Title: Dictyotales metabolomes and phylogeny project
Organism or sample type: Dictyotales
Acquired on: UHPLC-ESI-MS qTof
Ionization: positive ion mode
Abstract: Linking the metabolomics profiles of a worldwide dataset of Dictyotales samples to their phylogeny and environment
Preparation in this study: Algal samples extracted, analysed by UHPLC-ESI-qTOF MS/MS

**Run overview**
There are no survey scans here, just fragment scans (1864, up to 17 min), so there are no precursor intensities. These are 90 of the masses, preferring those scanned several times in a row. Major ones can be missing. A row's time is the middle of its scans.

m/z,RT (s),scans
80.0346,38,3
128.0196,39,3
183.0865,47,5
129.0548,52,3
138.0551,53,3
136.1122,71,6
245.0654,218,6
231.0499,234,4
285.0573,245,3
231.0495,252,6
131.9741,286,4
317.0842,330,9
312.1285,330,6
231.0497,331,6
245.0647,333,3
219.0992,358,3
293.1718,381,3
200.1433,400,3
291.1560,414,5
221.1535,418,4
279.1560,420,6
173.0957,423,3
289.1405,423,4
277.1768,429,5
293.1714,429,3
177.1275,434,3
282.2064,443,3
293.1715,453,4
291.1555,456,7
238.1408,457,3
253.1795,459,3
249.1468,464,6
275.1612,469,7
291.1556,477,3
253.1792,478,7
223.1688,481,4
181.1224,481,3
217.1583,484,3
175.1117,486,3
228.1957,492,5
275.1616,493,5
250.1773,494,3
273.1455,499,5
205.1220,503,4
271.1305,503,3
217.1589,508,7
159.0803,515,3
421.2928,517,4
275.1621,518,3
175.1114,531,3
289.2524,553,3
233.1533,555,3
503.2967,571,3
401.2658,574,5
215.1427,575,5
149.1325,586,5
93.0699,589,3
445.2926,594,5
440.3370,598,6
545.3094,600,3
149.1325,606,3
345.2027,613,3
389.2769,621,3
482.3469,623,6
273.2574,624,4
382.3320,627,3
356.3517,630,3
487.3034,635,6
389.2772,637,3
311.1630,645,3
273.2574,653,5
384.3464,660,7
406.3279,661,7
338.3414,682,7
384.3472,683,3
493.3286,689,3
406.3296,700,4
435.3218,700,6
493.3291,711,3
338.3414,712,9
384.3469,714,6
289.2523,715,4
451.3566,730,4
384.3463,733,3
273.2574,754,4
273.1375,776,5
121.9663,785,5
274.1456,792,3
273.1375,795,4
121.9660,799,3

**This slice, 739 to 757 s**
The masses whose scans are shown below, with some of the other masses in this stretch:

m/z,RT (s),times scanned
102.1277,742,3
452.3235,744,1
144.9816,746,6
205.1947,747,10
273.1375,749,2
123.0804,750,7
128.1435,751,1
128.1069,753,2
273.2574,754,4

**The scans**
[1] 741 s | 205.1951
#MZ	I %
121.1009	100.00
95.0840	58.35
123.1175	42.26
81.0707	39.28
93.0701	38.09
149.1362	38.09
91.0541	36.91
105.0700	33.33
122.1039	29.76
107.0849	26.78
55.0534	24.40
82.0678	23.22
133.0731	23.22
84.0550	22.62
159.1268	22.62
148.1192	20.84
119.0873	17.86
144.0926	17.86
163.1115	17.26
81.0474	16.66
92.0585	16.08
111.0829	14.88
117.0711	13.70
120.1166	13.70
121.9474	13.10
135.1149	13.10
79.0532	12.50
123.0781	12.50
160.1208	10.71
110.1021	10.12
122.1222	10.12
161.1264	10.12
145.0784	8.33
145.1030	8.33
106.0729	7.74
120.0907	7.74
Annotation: Composition C15H25+; not identified further. Some main peaks are unassigned, so the spectrum may be mixed.

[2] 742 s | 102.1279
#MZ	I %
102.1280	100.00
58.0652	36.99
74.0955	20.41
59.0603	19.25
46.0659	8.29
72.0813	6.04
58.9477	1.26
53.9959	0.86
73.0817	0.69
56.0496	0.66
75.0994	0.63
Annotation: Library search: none. Formula: undetermined. Neutral losses: C4H8 to 46.0659. Fragments with one fitting formula: 58.0652 C3H8N+.

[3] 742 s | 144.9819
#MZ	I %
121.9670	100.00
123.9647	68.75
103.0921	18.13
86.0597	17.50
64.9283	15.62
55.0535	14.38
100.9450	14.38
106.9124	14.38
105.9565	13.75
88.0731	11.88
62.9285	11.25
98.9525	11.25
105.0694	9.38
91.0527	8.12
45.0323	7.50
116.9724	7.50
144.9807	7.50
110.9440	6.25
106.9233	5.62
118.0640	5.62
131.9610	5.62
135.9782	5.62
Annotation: Reads as inorganic or metal-containing ion. Confidence 0.65.

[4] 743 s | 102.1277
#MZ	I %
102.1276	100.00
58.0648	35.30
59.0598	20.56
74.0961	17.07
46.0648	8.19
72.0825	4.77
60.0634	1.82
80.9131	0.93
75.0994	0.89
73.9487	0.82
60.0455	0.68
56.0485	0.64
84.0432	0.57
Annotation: Ion formula probably C6H16N+. The call may need more than this one scan. Confidence 0.72.
Chance of each structure for C6H15N [M+H]+:
Triethylamine, CCN(CC)CC, p=0.52
other, p=0.48
Assigned peaks:
46.0648 C2H8N+
58.0648 C3H8N+
74.0961 C4H12N+
102.1276 precursor

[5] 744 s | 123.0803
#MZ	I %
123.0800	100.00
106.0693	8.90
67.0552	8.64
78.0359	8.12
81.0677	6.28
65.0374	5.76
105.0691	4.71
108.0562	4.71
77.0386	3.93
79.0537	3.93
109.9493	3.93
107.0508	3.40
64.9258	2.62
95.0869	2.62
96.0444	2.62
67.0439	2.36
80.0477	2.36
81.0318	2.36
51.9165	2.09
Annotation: Ion formula probably C8H11O+.

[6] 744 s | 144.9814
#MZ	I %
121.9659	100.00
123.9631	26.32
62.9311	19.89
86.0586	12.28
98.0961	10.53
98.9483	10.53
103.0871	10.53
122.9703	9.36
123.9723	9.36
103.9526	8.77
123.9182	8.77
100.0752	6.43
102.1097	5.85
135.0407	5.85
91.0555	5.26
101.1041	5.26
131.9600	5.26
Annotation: Reads as inorganic or metal-containing ion. Confidence 0.80.

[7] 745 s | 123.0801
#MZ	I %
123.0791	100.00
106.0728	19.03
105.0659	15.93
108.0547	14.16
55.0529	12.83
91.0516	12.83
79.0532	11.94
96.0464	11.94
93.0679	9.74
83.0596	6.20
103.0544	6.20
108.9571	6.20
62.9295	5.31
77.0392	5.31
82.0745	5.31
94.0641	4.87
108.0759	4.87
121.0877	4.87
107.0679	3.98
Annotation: Composition C8H11O+; not identified further.

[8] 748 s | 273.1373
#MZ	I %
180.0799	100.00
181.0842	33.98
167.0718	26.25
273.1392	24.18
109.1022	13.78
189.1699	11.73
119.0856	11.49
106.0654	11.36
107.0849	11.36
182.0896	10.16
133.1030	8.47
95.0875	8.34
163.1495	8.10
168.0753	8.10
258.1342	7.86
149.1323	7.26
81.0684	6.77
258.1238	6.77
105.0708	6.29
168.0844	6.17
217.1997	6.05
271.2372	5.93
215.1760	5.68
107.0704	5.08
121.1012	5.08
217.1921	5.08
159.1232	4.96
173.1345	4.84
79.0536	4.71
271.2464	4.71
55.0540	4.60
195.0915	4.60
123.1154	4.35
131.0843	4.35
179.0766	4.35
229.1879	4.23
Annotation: Ion C19H17N2+, likely [M+H]+ of C19H16N2; structure open. This scan alone may not settle the call. Confidence 0.74.
Assigned peaks:
55.0540 C4H7+
79.0536 C6H7+
106.0654 C7H8N+
107.0849 C8H11+
119.0856 C9H11+
167.0718 C12H9N+•
180.0799 C13H10N+
195.0915 C13H11N2+
273.1392 precursor

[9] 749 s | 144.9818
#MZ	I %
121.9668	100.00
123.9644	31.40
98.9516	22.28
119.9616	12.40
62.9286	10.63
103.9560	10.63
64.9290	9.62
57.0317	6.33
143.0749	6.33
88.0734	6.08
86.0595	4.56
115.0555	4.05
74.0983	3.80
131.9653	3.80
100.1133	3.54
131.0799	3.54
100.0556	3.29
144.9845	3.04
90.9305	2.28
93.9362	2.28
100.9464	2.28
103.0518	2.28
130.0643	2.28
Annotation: Reads as inorganic or metal-containing ion. Confidence 0.80.

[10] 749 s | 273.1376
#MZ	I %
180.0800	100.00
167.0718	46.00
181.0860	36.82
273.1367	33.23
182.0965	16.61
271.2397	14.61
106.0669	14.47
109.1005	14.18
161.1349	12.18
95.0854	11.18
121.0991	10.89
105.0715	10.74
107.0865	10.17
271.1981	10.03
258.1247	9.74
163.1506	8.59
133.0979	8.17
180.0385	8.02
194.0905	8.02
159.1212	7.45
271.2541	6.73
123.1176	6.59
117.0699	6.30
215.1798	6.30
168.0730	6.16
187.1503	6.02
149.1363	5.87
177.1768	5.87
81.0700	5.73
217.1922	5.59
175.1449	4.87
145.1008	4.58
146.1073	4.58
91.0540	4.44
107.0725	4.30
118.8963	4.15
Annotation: Ion C19H17N2+, likely [M+H]+ of C19H16N2; structure open. This scan alone may not settle the call. Confidence 0.74.
Assigned peaks:
81.0700 C6H9+
91.0540 C7H7+
95.0854 C7H11+
117.0699 C9H9+
145.1008 C11H13+
167.0718 C12H9N+•
180.0800 C13H10N+
182.0965 C13H12N+
273.1367 precursor

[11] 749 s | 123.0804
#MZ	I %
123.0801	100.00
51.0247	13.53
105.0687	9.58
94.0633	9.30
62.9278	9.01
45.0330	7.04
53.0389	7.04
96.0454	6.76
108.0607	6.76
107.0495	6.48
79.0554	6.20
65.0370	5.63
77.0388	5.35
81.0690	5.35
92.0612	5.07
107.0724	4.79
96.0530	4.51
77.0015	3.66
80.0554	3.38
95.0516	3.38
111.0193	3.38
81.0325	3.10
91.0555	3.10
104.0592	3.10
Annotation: Ion formula probably C8H11O+.

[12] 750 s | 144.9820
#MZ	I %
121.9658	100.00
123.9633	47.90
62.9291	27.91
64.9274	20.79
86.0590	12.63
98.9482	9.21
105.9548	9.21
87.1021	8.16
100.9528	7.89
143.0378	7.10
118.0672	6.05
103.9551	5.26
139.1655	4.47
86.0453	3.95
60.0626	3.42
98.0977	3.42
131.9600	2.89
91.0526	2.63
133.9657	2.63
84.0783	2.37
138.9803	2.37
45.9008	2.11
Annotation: Reads as inorganic or metal-containing ion. Confidence 0.80.

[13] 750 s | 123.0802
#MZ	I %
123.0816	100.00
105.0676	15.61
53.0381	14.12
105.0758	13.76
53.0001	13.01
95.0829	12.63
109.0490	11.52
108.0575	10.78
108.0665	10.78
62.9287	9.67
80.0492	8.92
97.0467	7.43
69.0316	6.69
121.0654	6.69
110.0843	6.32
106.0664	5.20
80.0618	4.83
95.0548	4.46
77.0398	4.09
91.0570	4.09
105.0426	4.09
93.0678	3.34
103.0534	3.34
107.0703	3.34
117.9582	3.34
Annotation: Ion formula probably C8H11O+.

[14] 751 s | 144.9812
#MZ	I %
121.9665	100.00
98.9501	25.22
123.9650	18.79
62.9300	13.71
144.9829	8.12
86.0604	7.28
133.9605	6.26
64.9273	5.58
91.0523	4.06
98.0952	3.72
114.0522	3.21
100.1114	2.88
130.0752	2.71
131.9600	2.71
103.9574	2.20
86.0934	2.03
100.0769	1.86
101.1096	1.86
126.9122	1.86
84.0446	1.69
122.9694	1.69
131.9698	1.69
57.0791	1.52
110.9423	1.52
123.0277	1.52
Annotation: Reads as inorganic or metal-containing ion. Confidence 0.80.

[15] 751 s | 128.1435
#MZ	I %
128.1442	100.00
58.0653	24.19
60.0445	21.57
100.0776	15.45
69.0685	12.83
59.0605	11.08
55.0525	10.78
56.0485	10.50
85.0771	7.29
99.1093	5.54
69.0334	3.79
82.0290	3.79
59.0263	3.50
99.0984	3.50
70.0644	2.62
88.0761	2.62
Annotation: Ion formula probably C8H18N+. This scan alone may not settle the call.

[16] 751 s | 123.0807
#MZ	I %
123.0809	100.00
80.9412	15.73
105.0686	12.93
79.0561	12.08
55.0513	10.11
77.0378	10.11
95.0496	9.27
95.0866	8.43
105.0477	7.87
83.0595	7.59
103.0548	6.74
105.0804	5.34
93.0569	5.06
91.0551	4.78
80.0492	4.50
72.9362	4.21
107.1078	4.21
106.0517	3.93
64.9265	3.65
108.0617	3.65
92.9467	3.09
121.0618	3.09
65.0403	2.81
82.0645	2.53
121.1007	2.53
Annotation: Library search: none. Formula: undetermined. Neutral losses: CO to 95.0866, C2H4 to 95.0496, CH4O to 91.0551. Fragments with one fitting formula: 80.0492 C5H6N+.

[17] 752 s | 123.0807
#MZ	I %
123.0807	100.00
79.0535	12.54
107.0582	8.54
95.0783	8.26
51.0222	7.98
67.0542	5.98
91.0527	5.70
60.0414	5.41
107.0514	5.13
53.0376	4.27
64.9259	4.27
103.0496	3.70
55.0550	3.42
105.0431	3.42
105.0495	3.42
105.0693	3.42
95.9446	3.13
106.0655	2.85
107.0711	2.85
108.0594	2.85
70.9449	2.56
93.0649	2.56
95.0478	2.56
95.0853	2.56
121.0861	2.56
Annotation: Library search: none. Formula: undetermined. Neutral losses: H2O to 105.0693, CO to 95.0853. Fragments with one fitting formula: 105.0693 C8H9+, 95.0853 C7H11+, 67.0542 C5H7+.

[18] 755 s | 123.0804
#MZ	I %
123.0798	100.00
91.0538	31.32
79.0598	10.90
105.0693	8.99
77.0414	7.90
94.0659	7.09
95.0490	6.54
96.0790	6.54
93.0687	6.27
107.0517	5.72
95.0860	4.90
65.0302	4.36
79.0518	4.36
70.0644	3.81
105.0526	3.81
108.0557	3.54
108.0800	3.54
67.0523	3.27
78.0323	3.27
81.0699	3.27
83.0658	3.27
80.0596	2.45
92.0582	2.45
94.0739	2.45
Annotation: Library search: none. Formula: undetermined. Neutral losses: H2O to 105.0693, CO to 95.0860, C2H4 to 95.0490, CH4O to 91.0538. Fragments with one fitting formula: 108.0557 C5H6N3+, 105.0693 C8H9+, 95.0490 C6H7O+, 91.0538 C7H7+, 81.0699 C6H9+. Possible markers: 91.0538 (benzyl or tropylium).

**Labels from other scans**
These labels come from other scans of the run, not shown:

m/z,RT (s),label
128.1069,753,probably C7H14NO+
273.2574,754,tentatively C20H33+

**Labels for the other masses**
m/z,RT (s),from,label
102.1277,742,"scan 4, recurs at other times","tentatively C6H16N+ (perhaps background, or a peak's tail)"
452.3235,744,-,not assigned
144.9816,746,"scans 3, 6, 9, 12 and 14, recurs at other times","probably an inorganic or metal-containing ion (perhaps background, or a peak's tail)"
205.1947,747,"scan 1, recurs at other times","probably C15H25+ (the spectrum may be mixed) (perhaps background, or a peak's tail)"
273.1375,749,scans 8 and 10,probably C19H16N2 [M+H]+
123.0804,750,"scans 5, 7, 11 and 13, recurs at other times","tentatively C8H11O+ (perhaps background, or a peak's tail)"
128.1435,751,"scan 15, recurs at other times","tentatively C8H18N+ (perhaps background, or a peak's tail)"